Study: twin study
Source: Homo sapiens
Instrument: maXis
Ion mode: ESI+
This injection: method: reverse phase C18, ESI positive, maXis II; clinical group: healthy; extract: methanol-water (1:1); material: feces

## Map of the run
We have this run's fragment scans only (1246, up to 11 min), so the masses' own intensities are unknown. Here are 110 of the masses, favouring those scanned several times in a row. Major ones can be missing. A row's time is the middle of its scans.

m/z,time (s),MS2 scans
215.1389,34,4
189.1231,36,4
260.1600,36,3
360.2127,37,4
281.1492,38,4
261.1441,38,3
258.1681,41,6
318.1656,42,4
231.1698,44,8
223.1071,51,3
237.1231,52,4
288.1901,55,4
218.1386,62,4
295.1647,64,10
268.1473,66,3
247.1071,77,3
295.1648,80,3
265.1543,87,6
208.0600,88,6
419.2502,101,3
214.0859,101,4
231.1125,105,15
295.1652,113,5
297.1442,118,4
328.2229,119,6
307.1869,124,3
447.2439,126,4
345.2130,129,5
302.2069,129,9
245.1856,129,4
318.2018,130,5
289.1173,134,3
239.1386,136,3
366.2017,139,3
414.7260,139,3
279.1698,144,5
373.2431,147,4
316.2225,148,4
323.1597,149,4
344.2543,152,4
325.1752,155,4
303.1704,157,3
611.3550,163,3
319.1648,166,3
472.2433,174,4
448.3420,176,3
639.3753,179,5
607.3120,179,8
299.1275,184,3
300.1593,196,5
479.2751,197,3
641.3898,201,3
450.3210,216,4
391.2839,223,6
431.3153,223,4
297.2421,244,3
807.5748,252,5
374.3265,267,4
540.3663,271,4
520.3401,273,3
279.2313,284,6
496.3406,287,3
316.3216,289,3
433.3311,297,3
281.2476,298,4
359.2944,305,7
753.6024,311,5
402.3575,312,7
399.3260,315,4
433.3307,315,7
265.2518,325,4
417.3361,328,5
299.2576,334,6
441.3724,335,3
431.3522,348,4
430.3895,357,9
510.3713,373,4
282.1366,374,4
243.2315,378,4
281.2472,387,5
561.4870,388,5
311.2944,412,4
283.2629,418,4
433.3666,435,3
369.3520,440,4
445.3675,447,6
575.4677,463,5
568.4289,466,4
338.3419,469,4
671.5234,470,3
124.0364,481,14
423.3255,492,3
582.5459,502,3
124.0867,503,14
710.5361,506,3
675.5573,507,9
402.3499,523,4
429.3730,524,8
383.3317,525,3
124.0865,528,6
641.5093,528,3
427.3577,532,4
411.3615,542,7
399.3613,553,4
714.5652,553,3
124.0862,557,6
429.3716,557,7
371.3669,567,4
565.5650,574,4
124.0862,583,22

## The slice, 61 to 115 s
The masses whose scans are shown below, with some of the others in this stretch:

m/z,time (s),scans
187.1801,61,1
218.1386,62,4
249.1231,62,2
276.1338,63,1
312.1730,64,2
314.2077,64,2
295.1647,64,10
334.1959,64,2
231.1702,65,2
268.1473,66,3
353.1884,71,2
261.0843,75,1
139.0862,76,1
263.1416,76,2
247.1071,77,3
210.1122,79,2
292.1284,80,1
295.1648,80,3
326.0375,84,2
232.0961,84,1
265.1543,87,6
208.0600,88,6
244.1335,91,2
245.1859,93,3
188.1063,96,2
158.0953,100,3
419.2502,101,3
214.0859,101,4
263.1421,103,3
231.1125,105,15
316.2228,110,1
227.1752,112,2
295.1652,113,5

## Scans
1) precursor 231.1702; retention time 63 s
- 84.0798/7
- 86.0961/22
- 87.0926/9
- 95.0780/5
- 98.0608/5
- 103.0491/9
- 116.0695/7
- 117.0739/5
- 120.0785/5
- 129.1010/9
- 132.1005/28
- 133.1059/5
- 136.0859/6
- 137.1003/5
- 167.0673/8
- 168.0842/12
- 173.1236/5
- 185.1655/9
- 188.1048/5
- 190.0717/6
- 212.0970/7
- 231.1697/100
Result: Ion C11H23N2O3+, likely [M+H]+ of C11H22N2O3; structure open. Confidence 0.80. Class: Carboxylic acids and derivatives.
Peak formulas, by exact mass:
  84.0798: C5H10N+ (loss of C6H13NO3)
  86.0961: C5H12N+ (loss of C6H11NO3)
  87.0926: C4H11N2+ (loss of C7H12O3)
  98.0608: C5H8NO+ (loss of C6H15NO2)
  103.0491: C3H7N2O2+ (loss of C8H16O)
  116.0695: C5H10NO2+ (loss of C6H13NO)
  129.1010: C6H13N2O+ (loss of C5H10O2)
  132.1005: C6H14NO2+ (loss of C5H9NO)
  185.1655: C10H21N2O+ (loss of CH2O2)
  231.1697: precursor
Possible structures for C11H22N2O3 [M+H]+ (probability):
  Valylleucine, CC(C)CC(NC(=O)C(N)C(C)C)C(=O)O 10%
  2-(5-aminopentanoylamino)-4-methylpentanoic acid, CC(C)CC(NC(=O)CCCCN)C(=O)O 7%
  not listed 83%

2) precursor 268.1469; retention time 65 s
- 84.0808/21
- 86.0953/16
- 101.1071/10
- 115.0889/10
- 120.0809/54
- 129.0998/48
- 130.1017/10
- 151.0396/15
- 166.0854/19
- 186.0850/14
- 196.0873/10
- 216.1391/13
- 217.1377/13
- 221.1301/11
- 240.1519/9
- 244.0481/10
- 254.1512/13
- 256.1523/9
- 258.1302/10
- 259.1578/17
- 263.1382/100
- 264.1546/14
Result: Fragments with one fitting formula: 120.0809 C8H10N+, 101.1071 C5H13N2+, 86.0953 C5H12N+, 84.0808 C5H10N+. No confident formula. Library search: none.

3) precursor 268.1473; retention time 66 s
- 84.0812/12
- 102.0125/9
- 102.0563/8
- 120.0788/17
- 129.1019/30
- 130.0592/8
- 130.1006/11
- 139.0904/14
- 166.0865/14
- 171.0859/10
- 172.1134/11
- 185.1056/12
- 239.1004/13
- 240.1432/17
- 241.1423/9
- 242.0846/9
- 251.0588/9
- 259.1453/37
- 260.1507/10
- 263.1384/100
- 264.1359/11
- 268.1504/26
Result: Fragments with one fitting formula: 171.0859 C6H11N4O2+, 84.0812 C5H10N+. No confident formula. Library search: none.

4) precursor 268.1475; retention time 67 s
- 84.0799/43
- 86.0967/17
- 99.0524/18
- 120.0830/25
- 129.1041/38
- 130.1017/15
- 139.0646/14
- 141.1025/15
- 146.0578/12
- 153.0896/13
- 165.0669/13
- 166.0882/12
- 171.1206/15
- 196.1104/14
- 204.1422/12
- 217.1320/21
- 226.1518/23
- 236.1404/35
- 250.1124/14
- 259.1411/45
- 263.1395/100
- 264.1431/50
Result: Fragments with one fitting formula: 141.1025 C7H13N2O+, 86.0967 C5H12N+, 84.0799 C5H10N+. No confident formula. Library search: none.

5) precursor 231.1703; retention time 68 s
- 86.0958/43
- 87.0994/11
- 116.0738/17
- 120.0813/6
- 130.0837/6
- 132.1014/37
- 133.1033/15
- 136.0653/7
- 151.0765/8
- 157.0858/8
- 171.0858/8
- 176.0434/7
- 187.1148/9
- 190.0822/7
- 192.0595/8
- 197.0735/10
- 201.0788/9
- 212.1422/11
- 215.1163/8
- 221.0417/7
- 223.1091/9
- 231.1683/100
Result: Ion C11H23N2O3+, likely [M+H]+ of C11H22N2O3; structure open.

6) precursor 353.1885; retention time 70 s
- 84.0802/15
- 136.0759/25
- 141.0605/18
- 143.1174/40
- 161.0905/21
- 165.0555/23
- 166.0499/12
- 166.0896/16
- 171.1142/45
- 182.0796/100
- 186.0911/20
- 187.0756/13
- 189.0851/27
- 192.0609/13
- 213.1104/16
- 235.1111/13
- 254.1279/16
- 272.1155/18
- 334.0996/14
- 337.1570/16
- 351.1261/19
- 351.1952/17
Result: Fragments with one fitting formula: 161.0905 C6H13N2O3+, 136.0759 C8H10NO+, 84.0802 C5H10N+. No confident formula. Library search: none.

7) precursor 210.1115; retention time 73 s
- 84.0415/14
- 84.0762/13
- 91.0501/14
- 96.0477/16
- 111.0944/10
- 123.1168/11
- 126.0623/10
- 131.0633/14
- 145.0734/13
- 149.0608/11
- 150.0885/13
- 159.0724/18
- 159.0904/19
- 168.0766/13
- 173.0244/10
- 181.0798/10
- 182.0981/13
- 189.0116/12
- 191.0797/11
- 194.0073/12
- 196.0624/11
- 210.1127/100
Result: Best ion formula, uncertain: C11H16NO3+.

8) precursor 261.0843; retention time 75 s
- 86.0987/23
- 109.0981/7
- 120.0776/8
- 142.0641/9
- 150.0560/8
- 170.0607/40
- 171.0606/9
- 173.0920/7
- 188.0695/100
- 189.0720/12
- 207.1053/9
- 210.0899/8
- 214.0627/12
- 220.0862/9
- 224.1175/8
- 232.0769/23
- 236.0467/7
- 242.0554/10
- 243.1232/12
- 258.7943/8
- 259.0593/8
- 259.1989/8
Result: Fragments with one fitting formula: 142.0641 C10H8N+. No confident formula. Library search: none.

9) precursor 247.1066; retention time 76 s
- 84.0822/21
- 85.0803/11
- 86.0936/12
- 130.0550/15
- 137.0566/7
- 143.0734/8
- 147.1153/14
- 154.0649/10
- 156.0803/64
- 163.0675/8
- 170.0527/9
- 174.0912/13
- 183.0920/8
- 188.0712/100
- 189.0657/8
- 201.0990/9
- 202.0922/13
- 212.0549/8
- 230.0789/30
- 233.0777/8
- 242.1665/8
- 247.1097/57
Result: Losses from the precursor: NH3 to 230.0789. Tentative formulas, best first: C13H15N2O3+ 0.91. If right, neutral C13H14N2O3, [M+H]+. If C13H15N2O3+: fragments: 230.0789 C13H12NO3+, 189.0657 C10H9N2O2+, 188.0712 C11H10NO2+, 183.0920 C12H11N2+, 174.0912 C11H12NO+, 156.0803 C11H10N+, 154.0649 C11H8N+, 147.1153 C11H15+. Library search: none.

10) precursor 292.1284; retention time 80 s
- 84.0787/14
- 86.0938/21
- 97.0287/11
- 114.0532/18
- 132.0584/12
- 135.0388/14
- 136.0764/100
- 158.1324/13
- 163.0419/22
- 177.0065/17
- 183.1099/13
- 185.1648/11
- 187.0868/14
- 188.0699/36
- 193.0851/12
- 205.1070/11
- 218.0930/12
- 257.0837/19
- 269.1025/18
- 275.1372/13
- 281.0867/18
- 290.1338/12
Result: Best ion formula, uncertain: C14H18N3O4+.

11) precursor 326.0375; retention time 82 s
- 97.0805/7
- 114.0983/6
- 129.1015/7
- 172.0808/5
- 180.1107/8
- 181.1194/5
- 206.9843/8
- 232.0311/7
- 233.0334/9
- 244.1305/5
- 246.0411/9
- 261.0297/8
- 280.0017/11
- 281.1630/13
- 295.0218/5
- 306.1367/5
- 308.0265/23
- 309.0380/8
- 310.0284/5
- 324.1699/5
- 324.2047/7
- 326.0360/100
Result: [M+H]+ of C11H11N5O3S2, probably Urothion, CSc1c(C(O)CO)sc2nc3nc(N)[nH]c(=O)c3nc12.

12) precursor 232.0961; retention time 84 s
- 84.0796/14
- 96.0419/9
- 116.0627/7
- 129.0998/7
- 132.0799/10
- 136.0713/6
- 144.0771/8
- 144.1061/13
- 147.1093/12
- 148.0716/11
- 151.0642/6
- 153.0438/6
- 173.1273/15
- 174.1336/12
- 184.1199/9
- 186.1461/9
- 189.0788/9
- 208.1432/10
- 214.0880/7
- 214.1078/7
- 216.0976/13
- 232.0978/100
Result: Best ion formula, uncertain: C13H14NO3+. The call may need more than this one scan.

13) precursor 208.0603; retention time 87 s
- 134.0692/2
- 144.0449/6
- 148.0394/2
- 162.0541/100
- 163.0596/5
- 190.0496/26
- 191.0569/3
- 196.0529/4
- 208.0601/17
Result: Ion C10H10NO4+, likely [M+H]+ of C10H9NO4; structure open. Confidence 0.97.
Peak formulas, by exact mass:
  144.0449: C9H6NO+ (loss of CH2O2 + H2O)
  162.0541: C9H8NO2+ (loss of CH2O2)
  190.0496: C10H8NO3+ (loss of H2O)
  208.0601: precursor
Possible structures for C10H9NO4 [M+H]+ (probability):
  2-(6-hydroxy-2-oxo-1,3-dihydroindol-3-yl)acetic acid, O=C(O)CC1C(=O)Nc2cc(O)ccc21 8%
  2-(7-hydroxy-2-oxo-1,3-dihydroindol-3-yl)acetic acid, O=C(O)CC1C(=O)Nc2c(O)cccc21 7%
  2-(5-hydroxy-2-oxo-1,3-dihydroindol-3-yl)acetic acid, O=C(O)CC1C(=O)Nc2ccc(O)cc21 (in silico) 5%
  not listed 80%

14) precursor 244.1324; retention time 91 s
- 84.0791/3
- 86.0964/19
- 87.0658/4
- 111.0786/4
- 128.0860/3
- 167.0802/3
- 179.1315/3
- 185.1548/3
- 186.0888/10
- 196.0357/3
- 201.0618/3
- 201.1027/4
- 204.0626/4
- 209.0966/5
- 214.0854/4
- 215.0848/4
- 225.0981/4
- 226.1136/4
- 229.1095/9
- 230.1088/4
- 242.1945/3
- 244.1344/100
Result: Best ion formula, uncertain: C15H18NO2+.

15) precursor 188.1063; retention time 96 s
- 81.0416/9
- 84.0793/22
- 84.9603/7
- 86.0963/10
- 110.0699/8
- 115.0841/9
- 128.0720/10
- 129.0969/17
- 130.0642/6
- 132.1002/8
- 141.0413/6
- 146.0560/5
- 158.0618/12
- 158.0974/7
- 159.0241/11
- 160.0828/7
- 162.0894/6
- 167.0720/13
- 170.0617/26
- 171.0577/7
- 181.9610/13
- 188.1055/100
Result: Best ion formula, uncertain: C12H14NO+.

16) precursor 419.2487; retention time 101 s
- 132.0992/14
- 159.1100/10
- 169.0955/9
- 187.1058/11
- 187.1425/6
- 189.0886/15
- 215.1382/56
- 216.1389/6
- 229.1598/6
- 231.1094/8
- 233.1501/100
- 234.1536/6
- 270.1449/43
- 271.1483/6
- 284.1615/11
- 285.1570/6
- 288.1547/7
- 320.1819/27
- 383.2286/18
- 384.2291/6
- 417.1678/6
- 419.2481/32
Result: Ion C18H35N4O7+, likely [M+H]+ of C18H34N4O7; structure open. Confidence 0.97. Class: Polypeptides.
Peak formulas, by exact mass:
  169.0955: C8H13N2O2+
  187.1058: C8H15N2O3+
  187.1425: C9H19N2O2+
  189.0886: C10H11N3O+•
  215.1382: C10H19N2O3+
  233.1501: C10H21N2O4+ (loss of C8H14N2O3)
  270.1449: C12H20N3O4+ (loss of C6H15NO3)
  285.1570: C17H21N2O2+
  288.1547: C12H22N3O5+ (loss of C6H13NO2)
  383.2286: C18H31N4O5+ (loss of 2 H2O)
  419.2481: precursor
Possible structures for C18H34N4O7 [M+H]+ (probability):
  CC(C)CC(NC(=O)C(NC(=O)C(CO)NC(=O)C(N)C(C)C)C(C)O)C(=O)O (in silico) 7%
  CCC(C)C(NC(=O)C(NC(=O)C(CO)NC(=O)C(N)C(C)C)C(C)O)C(=O)O (in silico) 5%
  not listed 88%

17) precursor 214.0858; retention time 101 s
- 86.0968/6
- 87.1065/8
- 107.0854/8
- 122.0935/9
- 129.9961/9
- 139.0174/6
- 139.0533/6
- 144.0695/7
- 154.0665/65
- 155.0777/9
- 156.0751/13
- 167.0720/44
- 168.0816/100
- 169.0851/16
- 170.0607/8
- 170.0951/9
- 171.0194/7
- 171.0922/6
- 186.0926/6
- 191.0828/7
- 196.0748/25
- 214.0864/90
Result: Ion C13H12NO2+, likely [M+H]+ of C13H11NO2; structure open.

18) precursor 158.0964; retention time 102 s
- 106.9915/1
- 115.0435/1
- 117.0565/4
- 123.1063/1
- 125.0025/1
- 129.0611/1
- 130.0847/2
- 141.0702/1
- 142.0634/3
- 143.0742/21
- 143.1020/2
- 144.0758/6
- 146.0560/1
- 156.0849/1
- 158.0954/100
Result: The ion is C11H12N+. A better scan would help confirm this.

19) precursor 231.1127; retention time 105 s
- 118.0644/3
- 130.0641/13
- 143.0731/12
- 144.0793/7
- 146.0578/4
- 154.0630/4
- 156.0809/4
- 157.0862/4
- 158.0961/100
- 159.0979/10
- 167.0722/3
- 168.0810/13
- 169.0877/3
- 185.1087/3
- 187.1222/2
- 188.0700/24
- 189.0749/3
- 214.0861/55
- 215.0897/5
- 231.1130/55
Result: Level 2: Tetrahydroharman-3-carboxylic acid | C13H14N2O2 | [M+H]+ | c1ccc2[nH]c3c(c2c1)CC(C(=O)O)NC3C. Compound class: Alkaloids and derivatives / Harmala alkaloids.
Peak formulas, by exact mass:
  130.0641: C9H8N+ indolylmethyl (quinolinium)
  143.0731: C10H9N+•
  144.0793: C10H10N+ (loss of C3H5NO2)
  158.0961: C11H12N+ (loss of C2H3NO2)
  168.0810: C12H10N+ (loss of CH5NO2)
  188.0700: C11H10NO2+ (loss of C2H5N)
  214.0861: C13H12NO2+ (loss of NH3)
  231.1130: precursor

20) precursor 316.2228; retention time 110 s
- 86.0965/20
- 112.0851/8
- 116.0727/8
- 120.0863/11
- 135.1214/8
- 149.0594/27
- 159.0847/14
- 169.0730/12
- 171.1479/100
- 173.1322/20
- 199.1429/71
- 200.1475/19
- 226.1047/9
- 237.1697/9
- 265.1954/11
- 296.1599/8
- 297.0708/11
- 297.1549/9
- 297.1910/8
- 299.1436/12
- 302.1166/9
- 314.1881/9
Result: Ion C15H30N3O4+, likely [M+H]+ of C15H29N3O4; structure open. Confidence 0.87.
Peak formulas, by exact mass:
  86.0965: C5H12N+
  149.0594: C9H9O2+
  169.0730: C8H11NO3+•
  171.1479: C9H19N2O+ (loss of C6H11NO3)
  173.1322: C13H17+
  199.1429: C10H19N2O2+ (loss of C5H11NO2)
Possible structures for C15H29N3O4 [M+H]+ (probability):
  CC(C)C(N)C(=O)NC(C(=O)NC(C(=O)O)C(C)C)C(C)C 19%
  not listed 81%

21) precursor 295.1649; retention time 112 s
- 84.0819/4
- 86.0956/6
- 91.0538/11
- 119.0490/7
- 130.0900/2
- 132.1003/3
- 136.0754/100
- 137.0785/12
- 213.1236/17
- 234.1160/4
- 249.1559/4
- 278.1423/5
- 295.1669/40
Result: [M+H]+ of C15H22N2O4: H-Tyr-Leu-OH, CC(C)CC(NC(=O)C(N)Cc1ccc(O)cc1)C(=O)O, or an isomer much like it. Confidence 0.91. Class: Carboxylic acids and derivatives.
Peak formulas, by exact mass:
  86.0956: C5H12N+
  91.0538: C7H7+
  119.0490: C8H7O+ (loss of C7H16N2O3)
  136.0754: C8H10NO+ (loss of C7H13NO3)
  213.1236: C10H17N2O3+ (loss of C5H6O)
  295.1669: precursor
Possible structures for C15H22N2O4 [M+H]+ (probability):
  H-Tyr-Leu-OH, CC(C)CC(NC(=O)C(N)Cc1ccc(O)cc1)C(=O)O 39%
  H-Tyr-Ile-OH, CCC(C)C(NC(=O)C(N)Cc1ccc(O)cc1)C(=O)O 9%
  not listed 52%

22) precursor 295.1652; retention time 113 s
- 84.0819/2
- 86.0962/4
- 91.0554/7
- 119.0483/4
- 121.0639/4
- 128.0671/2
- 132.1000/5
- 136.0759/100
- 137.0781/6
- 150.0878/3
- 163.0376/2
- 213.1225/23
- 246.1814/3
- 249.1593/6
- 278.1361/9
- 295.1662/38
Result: Likely H-Tyr-Leu-OH, CC(C)CC(NC(=O)C(N)Cc1ccc(O)cc1)C(=O)O or a close isomer (C15H22N2O4, [M+H]+). Confidence 0.90.
Peak formulas, by exact mass:
  86.0962: C5H12N+
  119.0483: C8H7O+ (loss of C7H16N2O3)
  121.0639: C8H9O+ (loss of C7H14N2O3)
  136.0759: C8H10NO+ (loss of C7H13NO3)
  213.1225: C10H17N2O3+ (loss of C5H6O)
  249.1593: C14H21N2O2+ (loss of CH2O2)
  278.1361: C15H20NO4+ (loss of NH3)
  295.1662: precursor
Possible structures for C15H22N2O4 [M+H]+ (probability):
  H-Tyr-Leu-OH, CC(C)CC(NC(=O)C(N)Cc1ccc(O)cc1)C(=O)O 38%
  H-Tyr-Ile-OH, CCC(C)C(NC(=O)C(N)Cc1ccc(O)cc1)C(=O)O 9%
  not listed 53%

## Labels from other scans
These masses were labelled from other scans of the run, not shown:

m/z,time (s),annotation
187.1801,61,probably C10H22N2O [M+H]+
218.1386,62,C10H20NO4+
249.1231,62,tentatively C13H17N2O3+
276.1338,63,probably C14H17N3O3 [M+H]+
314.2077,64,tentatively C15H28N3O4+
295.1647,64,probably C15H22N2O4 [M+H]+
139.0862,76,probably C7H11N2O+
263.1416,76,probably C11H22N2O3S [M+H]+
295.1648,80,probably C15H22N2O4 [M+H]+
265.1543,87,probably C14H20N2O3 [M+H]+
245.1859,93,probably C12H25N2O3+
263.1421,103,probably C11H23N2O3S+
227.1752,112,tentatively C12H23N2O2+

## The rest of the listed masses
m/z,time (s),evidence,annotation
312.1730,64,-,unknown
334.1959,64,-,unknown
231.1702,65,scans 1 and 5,probably C11H22N2O3 [M+H]+
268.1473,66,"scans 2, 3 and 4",unknown
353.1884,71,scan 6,unknown
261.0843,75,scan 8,unknown
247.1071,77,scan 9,unknown
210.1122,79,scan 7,tentatively C11H16NO3+
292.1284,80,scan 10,tentatively C14H18N3O4+
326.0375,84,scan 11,"likely Urothion, C11H11N5O3S2 [M+H]+"
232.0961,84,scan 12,tentatively C13H14NO3+
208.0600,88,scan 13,probably C10H9NO4 [M+H]+
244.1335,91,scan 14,tentatively C15H18NO2+
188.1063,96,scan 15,tentatively C12H14NO+
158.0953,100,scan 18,probably C11H12N+
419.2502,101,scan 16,probably C18H34N4O7 [M+H]+
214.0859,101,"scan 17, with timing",probably [M+H-NH3]+ of the molecule that gives 231.1125 (putatively Tetrahydroharman-3-carboxylic acid)
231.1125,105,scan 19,"putatively Tetrahydroharman-3-carboxylic acid, C13H14N2O2 [M+H]+"
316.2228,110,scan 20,probably C15H29N3O4 [M+H]+
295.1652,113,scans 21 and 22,"H-Tyr-Leu-OH or an isomer, C15H22N2O4 [M+H]+"

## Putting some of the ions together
- At 105 s, 2 masses probably come from one molecule, putatively Tetrahydroharman-3-carboxylic acid (C13H14N2O2): 231.1125 [M+H]+ and 214.0859 [M+H-NH3]+.